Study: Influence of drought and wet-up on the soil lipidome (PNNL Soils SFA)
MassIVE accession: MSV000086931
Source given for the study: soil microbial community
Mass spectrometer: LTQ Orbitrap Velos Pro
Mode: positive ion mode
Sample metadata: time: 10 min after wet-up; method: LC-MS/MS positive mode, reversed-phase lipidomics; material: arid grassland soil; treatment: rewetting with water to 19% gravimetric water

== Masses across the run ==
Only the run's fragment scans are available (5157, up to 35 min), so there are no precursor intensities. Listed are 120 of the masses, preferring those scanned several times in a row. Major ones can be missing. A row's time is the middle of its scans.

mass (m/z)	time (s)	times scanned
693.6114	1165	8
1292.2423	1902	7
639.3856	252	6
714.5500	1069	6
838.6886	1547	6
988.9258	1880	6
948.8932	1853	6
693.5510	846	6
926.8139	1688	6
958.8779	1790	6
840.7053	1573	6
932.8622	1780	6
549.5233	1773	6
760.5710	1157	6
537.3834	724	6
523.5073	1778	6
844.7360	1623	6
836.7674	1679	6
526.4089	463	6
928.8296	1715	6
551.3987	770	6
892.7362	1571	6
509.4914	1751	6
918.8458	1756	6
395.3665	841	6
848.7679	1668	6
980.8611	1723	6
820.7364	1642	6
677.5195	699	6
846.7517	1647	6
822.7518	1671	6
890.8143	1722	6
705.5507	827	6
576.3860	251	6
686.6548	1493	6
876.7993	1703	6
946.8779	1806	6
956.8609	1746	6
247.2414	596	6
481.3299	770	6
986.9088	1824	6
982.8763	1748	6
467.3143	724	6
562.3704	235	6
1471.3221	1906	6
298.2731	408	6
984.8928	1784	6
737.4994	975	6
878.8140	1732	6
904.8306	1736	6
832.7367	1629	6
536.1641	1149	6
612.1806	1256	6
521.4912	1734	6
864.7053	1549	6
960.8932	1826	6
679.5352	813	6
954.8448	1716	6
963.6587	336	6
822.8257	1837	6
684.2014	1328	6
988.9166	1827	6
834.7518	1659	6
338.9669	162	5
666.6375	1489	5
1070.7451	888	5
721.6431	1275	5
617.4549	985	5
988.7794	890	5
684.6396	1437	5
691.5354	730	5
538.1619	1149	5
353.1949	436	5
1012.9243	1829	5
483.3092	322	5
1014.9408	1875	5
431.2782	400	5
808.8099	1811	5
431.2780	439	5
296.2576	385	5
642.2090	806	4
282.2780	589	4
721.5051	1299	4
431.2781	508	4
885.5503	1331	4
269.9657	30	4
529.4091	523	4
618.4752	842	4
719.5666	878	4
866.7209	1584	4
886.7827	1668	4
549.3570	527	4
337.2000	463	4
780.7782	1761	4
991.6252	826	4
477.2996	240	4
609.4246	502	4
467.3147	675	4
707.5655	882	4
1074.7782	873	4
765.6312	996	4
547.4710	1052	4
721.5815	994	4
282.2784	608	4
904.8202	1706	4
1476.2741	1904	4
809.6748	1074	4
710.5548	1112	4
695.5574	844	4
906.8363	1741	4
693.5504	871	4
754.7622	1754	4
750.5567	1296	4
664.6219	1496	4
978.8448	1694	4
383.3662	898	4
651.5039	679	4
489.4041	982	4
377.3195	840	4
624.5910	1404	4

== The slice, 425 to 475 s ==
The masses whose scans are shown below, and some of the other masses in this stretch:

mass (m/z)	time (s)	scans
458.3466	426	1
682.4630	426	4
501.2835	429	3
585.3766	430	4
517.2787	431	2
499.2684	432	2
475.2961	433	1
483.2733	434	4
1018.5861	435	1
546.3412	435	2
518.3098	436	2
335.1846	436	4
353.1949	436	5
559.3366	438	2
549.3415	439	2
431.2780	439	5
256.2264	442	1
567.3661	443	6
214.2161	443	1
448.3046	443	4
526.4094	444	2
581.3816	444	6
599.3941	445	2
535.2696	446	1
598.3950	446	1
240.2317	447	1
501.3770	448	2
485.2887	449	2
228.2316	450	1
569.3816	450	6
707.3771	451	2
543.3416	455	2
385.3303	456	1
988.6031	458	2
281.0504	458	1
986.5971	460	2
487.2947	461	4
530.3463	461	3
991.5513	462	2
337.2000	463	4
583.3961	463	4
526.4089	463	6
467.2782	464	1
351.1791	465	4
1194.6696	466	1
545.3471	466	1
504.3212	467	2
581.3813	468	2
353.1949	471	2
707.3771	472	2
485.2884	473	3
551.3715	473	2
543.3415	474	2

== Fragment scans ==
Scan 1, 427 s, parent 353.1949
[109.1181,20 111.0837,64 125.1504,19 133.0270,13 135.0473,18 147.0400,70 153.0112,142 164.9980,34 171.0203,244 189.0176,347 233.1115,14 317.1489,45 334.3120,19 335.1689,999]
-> Composition C19H29O6+; not identified further. This scan alone may not settle the call. Some main peaks are unassigned, so the spectrum may be mixed.

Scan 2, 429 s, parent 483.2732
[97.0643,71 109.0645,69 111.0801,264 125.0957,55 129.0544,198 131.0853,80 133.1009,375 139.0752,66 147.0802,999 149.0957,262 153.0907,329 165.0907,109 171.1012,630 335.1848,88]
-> Ion formula probably C29H39O6+. Confidence 0.56.
Ranked candidates for C29H38O6 [M+H]+:
  0.11 C=CCC1OC(c2ccc(CCC)cc2)OC2C(C(O)CO)OC(c3ccc(CCC)cc3)OC12
  0.89 not listed
Peak formulas, by exact mass:
  m/z 335.1848 C19H27O5+
  m/z 171.1012 C9H15O3+
  m/z 165.0907 C10H13O2+
  m/z 153.0907 C9H13O2+
  m/z 149.0957 C10H13O+
  m/z 147.0802 C10H11O+
  m/z 139.0752 C8H11O2+
  m/z 133.1009 C10H13+
  m/z 131.0853 C10H11+
  m/z 129.0544 C6H9O3+
  m/z 125.0957 C8H13O+
  m/z 111.0801 C7H11O+
  m/z 109.0645 C7H9O+
  m/z 97.0643 C6H9O+

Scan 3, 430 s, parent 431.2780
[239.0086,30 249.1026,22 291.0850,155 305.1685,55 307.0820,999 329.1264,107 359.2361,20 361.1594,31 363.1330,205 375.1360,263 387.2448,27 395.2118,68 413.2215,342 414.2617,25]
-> Composition C26H39O5+; not identified further. This scan alone may not settle the call. Some main peaks are unassigned, so the spectrum may be mixed.

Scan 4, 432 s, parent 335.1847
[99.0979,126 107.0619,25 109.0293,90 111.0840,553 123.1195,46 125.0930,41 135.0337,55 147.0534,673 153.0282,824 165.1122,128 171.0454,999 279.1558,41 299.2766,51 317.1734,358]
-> Composition C19H27O5+; not identified further. Another ion of the same compound would help confirm this. Some main peaks are unassigned, so the spectrum may be mixed.

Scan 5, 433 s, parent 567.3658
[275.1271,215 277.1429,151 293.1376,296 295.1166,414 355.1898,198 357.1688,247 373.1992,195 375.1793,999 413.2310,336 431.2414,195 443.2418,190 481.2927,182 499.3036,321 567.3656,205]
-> Likely formula C35H50O6 ([M+H]+, ion C35H51O6+). Confidence 0.84.
Peak formulas, by exact mass:
  m/z 567.3656 precursor
  m/z 499.3036 C30H43O6+ loss of C5H8
  m/z 481.2927 C30H41O5+ loss of C5H10O
  m/z 443.2418 C26H35O6+
  m/z 431.2414 C25H35O6+
  m/z 413.2310 C25H33O5+
  m/z 375.1793 C21H27O6+
  m/z 373.1992 C22H29O5+
  m/z 357.1688 C21H25O5+
  m/z 355.1898 C22H27O4+
  m/z 295.1166 C15H19O6+
  m/z 293.1376 C16H21O5+
  m/z 277.1429 C16H21O4+
  m/z 275.1271 C16H19O4+

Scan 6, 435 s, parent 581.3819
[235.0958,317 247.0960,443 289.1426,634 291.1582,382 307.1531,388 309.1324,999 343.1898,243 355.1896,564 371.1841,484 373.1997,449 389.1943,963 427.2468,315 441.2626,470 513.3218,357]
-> Ion formula probably C36H53O6+. Confidence 0.58.
Peak formulas, by exact mass:
  m/z 513.3218 C31H45O6+ loss of C5H8
  m/z 441.2626 C27H37O5+
  m/z 427.2468 C26H35O5+
  m/z 389.1943 C22H29O6+
  m/z 373.1997 C22H29O5+
  m/z 371.1841 C22H27O5+
  m/z 355.1896 C22H27O4+
  m/z 343.1898 C21H27O4+
  m/z 309.1324 C16H21O6+
  m/z 307.1531 C17H23O5+
  m/z 291.1582 C17H23O4+
  m/z 289.1426 C17H21O4+
  m/z 247.0960 C14H15O4+
  m/z 235.0958 C13H15O4+

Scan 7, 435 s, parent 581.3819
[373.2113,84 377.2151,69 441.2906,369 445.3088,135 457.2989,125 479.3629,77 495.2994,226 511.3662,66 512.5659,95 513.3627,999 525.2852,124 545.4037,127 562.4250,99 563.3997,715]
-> Ion formula probably C36H53O6+. This scan alone may not settle the call. Some main peaks are unassigned, so the spectrum may be mixed.

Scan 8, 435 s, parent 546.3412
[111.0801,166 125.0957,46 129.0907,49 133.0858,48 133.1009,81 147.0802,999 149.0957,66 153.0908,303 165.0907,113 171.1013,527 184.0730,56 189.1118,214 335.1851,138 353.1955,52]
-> Ion formula probably C31H48NO7+. Confidence 0.57.
Peak formulas, by exact mass:
  m/z 353.1955 C19H29O6+
  m/z 335.1851 C19H27O5+
  m/z 189.1118 C9H17O4+
  m/z 171.1013 C9H15O3+
  m/z 165.0907 C10H13O2+
  m/z 153.0908 C9H13O2+
  m/z 149.0957 C10H13O+
  m/z 147.0802 C10H11O+
  m/z 133.1009 C10H13+
  m/z 129.0907 C7H13O2+
  m/z 125.0957 C8H13O+
  m/z 111.0801 C7H11O+

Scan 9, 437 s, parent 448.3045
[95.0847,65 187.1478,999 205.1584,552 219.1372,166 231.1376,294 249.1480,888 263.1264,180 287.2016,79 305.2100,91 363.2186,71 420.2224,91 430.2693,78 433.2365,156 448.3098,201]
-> Ion formula probably C26H42NO5+. Confidence 0.66.
Peak formulas, by exact mass:
  m/z 448.3098 precursor
  m/z 305.2100 C19H29O3+
  m/z 263.1264 C15H19O4+
  m/z 249.1480 C15H21O3+
  m/z 231.1376 C15H19O2+
  m/z 219.1372 C14H19O2+
  m/z 205.1584 C14H21O+
  m/z 187.1478 C14H19+
  m/z 95.0847 C7H11+

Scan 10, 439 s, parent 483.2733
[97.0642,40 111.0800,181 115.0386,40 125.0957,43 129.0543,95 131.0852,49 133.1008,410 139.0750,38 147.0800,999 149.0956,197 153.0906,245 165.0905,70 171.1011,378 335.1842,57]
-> Ion formula probably C29H39O6+. Confidence 0.56.
Ranked candidates for C29H38O6 [M+H]+:
  0.11 C=CCC1OC(c2ccc(CCC)cc2)OC2C(C(O)CO)OC(c3ccc(CCC)cc3)OC12
  0.89 not listed
Peak formulas, by exact mass:
  m/z 335.1842 C19H27O5+
  m/z 171.1011 C9H15O3+
  m/z 165.0905 C10H13O2+
  m/z 153.0906 C9H13O2+
  m/z 149.0956 C10H13O+
  m/z 147.0800 C10H11O+
  m/z 133.1008 C10H13+
  m/z 131.0852 C10H11+
  m/z 129.0543 C6H9O3+
  m/z 125.0957 C8H13O+
  m/z 111.0800 C7H11O+

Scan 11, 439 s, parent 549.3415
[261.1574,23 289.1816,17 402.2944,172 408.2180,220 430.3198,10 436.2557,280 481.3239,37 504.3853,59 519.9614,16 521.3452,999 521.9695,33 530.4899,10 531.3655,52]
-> Likely formula C32H44N4O4 ([M+H]+, ion C32H45N4O4+). Confidence 0.87. Class: Carboxylic acids and derivatives. This scan alone may not settle the call.
Peak formulas, by exact mass:
  m/z 521.3452 C31H45N4O3+ loss of CO
  m/z 408.2180 C25H30NO4+

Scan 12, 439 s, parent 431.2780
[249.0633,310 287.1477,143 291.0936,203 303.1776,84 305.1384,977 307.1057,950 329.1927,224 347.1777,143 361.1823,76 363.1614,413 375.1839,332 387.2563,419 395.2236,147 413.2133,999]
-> Composition C26H39O5+; not identified further. This scan alone may not settle the call. Some main peaks are unassigned, so the spectrum may be mixed.

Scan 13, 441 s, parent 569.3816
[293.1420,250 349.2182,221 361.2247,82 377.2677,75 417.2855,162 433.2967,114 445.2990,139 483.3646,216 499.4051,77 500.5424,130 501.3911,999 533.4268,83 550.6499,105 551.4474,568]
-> Composition C35H53O6+; not identified further. This scan alone may not settle the call.

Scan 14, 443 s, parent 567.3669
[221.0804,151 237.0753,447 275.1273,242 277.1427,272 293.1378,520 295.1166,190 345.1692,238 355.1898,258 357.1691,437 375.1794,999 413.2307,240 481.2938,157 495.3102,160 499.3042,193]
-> Likely formula C35H50O6 ([M+H]+, ion C35H51O6+). Confidence 0.84.
Peak formulas, by exact mass:
  m/z 499.3042 C30H43O6+ loss of C5H8
  m/z 495.3102 C31H43O5+ loss of C4H8O
  m/z 481.2938 C30H41O5+ loss of C5H10O
  m/z 413.2307 C25H33O5+
  m/z 375.1794 C21H27O6+
  m/z 357.1691 C21H25O5+
  m/z 355.1898 C22H27O4+
  m/z 345.1692 C20H25O5+
  m/z 295.1166 C15H19O6+
  m/z 293.1378 C16H21O5+
  m/z 277.1427 C16H21O4+
  m/z 275.1273 C16H19O4+
  m/z 237.0753 C12H13O5+
  m/z 221.0804 C12H13O4+

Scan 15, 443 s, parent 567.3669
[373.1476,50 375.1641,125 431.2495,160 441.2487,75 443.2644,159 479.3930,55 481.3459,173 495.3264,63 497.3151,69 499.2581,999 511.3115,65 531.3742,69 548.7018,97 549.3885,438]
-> Composition C35H51O6+; not identified further. This scan alone may not settle the call. Some main peaks are unassigned, so the spectrum may be mixed.

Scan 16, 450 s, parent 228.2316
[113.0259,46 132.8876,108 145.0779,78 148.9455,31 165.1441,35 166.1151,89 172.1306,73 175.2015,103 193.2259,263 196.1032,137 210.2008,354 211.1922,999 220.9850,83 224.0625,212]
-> Ion formula probably C14H30NO+. Some main peaks are unassigned, so the spectrum may be mixed.

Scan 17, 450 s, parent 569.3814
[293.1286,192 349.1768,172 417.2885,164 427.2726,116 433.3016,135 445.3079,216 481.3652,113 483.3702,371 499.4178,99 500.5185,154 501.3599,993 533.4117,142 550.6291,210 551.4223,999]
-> Composition C35H53O6+; not identified further. This scan alone may not settle the call. Some main peaks are unassigned, so the spectrum may be mixed.

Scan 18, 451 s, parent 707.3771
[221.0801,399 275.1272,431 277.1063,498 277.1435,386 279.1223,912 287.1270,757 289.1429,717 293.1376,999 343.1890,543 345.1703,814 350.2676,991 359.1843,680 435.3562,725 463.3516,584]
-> Not annotated.

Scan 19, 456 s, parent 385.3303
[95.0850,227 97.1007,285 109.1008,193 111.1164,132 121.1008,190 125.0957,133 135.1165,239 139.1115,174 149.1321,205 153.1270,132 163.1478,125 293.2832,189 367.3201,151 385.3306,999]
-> A weak lead: MG 20:1, C23H44O4, [M+H]+. Confidence 0.59.
Peak formulas, by exact mass:
  m/z 385.3306 precursor
  m/z 367.3201 C23H43O3+ loss of H2O
  m/z 293.2832 C20H37O+ loss of C3H8O3
  m/z 163.1478 C12H19+
  m/z 153.1270 C10H17O+
  m/z 149.1321 C11H17+
  m/z 139.1115 C9H15O+
  m/z 135.1165 C10H15+
  m/z 125.0957 C8H13O+
  m/z 121.1008 C9H13+
  m/z 111.1164 C8H15+
  m/z 109.1008 C8H13+
  m/z 97.1007 C7H13+
  m/z 95.0850 C7H11+

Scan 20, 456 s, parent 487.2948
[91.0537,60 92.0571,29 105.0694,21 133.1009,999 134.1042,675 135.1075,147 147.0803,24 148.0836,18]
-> By mass alone: 133.1009 C10H13+, 91.0537 C7H7+. Tentative formulas, best first: C31H39N2O3+ 0.32.

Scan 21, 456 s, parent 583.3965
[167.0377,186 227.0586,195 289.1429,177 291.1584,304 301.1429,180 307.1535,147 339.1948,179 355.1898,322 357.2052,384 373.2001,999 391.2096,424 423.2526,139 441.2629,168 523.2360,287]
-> Tentative formulas, best first: C36H55O6+ 0.44.

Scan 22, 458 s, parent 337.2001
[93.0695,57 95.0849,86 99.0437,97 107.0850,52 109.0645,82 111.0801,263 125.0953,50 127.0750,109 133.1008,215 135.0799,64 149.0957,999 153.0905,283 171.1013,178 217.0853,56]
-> Tentative formulas, best first: C19H29O5+ 0.77. If C19H29O5+: fragment formulas: 171.1013 C9H15O3+, 153.0905 C9H13O2+, 149.0957 C10H13O+, 135.0799 C9H11O+, 133.1008 C10H13+, 127.0750 C7H11O2+, 125.0953 C8H13O+, 111.0801 C7H11O+, 109.0645 C7H9O+, 107.0850 C8H11+, 99.0437 C5H7O2+, 95.0849 C7H11+, 93.0695 C7H9+.

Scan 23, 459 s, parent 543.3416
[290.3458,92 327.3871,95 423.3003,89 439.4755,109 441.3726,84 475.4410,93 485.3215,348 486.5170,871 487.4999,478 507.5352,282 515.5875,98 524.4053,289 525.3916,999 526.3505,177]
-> Ion formula probably C31H47N2O6+. This scan alone may not settle the call. Some main peaks are unassigned, so the spectrum may be mixed.

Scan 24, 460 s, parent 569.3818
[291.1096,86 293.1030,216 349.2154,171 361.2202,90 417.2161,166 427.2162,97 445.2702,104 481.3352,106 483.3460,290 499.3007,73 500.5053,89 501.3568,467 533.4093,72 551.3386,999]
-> Composition C35H53O6+; not identified further. This scan alone may not settle the call. Some main peaks are unassigned, so the spectrum may be mixed.

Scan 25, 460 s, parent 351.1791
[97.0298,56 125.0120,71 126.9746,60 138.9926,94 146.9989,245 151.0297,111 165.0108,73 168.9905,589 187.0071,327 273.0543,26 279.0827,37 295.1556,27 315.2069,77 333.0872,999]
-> Composition C19H27O6+; not identified further. This scan alone may not settle the call. Some main peaks are unassigned, so the spectrum may be mixed.

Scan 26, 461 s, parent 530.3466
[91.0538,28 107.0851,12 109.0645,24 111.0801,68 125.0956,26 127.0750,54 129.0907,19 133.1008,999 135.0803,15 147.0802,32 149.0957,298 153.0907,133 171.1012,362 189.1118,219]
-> Likely formula C31H44O6 ([M+NH4]+, ion C31H48NO6+). Confidence 0.88.
Peak formulas, by exact mass:
  m/z 189.1118 C9H17O4+
  m/z 171.1012 C9H15O3+
  m/z 153.0907 C9H13O2+
  m/z 149.0957 C10H13O+
  m/z 133.1008 C10H13+
  m/z 127.0750 C7H11O2+
  m/z 111.0801 C7H11O+

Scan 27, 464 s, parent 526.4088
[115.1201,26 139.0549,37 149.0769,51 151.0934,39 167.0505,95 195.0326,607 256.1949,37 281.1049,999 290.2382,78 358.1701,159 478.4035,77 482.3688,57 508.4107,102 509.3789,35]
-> Composition C30H56NO6+; not identified further. This scan alone may not settle the call.

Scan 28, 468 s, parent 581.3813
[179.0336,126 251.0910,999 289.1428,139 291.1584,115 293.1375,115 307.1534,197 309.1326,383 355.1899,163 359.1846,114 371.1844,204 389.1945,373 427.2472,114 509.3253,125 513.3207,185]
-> Ion formula probably C36H53O6+. Confidence 0.58.
Peak formulas, by exact mass:
  m/z 513.3207 C31H45O6+ loss of C5H8
  m/z 509.3253 C32H45O5+ loss of C4H8O
  m/z 427.2472 C26H35O5+
  m/z 389.1945 C22H29O6+
  m/z 371.1844 C22H27O5+
  m/z 359.1846 C21H27O5+
  m/z 355.1899 C22H27O4+
  m/z 309.1326 C16H21O6+
  m/z 307.1534 C17H23O5+
  m/z 293.1375 C16H21O5+
  m/z 291.1584 C17H23O4+
  m/z 289.1428 C17H21O4+
  m/z 251.0910 C13H15O5+
  m/z 179.0336 C9H7O4+

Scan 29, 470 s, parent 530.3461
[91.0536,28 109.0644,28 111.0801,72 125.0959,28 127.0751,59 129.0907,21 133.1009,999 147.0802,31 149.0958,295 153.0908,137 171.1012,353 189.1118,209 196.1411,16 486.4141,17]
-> Likely formula C31H44O6 ([M+NH4]+, ion C31H48NO6+). Confidence 0.86.
Peak formulas, by exact mass:
  m/z 189.1118 C9H17O4+
  m/z 171.1012 C9H15O3+
  m/z 153.0908 C9H13O2+
  m/z 149.0958 C10H13O+
  m/z 133.1009 C10H13+
  m/z 127.0751 C7H11O2+
  m/z 111.0801 C7H11O+

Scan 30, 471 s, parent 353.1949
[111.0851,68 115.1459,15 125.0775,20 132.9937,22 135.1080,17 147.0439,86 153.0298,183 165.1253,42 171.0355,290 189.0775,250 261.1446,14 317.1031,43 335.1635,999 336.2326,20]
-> Composition C19H29O6+; not identified further. This scan alone may not settle the call. Some main peaks are unassigned, so the spectrum may be mixed.

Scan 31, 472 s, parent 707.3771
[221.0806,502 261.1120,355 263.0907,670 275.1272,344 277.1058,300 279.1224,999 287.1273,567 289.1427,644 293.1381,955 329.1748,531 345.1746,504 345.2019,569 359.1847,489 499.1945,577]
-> No annotation.

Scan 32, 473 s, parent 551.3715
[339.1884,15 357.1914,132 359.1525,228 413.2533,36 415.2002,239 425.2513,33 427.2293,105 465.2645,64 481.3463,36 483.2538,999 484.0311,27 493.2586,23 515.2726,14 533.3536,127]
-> Ion formula probably C35H51O5+. This scan alone may not settle the call. Some main peaks are unassigned, so the spectrum may be mixed.

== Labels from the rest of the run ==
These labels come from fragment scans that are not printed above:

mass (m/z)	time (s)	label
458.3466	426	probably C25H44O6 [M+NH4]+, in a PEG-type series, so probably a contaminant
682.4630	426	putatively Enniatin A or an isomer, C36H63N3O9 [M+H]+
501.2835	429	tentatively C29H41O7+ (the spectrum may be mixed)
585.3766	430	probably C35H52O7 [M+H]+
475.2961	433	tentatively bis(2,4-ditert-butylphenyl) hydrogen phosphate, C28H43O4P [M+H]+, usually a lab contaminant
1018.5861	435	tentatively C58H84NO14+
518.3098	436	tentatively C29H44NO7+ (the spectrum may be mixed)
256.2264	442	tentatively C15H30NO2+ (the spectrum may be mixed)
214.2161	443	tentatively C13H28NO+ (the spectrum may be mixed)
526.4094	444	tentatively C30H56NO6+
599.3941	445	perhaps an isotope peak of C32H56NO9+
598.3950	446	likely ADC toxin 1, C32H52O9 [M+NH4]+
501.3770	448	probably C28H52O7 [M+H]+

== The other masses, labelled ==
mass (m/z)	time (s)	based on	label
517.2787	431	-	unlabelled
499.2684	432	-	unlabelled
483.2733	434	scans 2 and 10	tentatively C29H39O6+
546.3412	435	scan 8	tentatively C31H48NO7+
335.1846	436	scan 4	probably C19H27O5+ (the spectrum may be mixed)
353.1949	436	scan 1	probably C19H29O6+ (the spectrum may be mixed)
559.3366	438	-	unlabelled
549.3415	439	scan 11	probably C32H44N4O4 [M+H]+
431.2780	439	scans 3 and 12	probably C26H39O5+ (the spectrum may be mixed)
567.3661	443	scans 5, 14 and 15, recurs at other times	probably C35H50O6 [M+H]+ (perhaps background, or a peak's tail)
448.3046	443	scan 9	tentatively C26H42NO5+
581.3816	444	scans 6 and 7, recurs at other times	tentatively C36H53O6+ (perhaps background, or a peak's tail)
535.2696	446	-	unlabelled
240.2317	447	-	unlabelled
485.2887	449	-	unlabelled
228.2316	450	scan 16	tentatively C14H30NO+ (the spectrum may be mixed)
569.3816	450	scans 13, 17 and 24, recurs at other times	probably C35H53O6+ (perhaps background, or a peak's tail)
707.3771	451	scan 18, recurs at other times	unlabelled (perhaps background, or a peak's tail)
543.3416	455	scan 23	tentatively C31H47N2O6+ (the spectrum may be mixed)
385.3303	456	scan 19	tentatively MG 20:1, C23H44O4 [M+H]+
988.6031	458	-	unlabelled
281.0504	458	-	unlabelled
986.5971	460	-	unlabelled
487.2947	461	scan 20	unlabelled
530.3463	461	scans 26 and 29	probably C31H44O6 [M+NH4]+
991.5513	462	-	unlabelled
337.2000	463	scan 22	unlabelled
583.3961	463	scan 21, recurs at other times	unlabelled (perhaps background, or a peak's tail)
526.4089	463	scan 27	probably C30H56NO6+
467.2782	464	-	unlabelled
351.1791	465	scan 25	probably C19H27O6+ (the spectrum may be mixed)
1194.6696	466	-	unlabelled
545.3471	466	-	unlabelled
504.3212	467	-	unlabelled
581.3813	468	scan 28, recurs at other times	tentatively C36H53O6+ (perhaps background, or a peak's tail)
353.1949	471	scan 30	probably C19H29O6+ (the spectrum may be mixed)
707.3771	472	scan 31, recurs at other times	unlabelled (perhaps background, or a peak's tail)
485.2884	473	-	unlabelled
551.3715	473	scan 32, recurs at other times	tentatively C35H51O5+ (the spectrum may be mixed) (perhaps background, or a peak's tail)
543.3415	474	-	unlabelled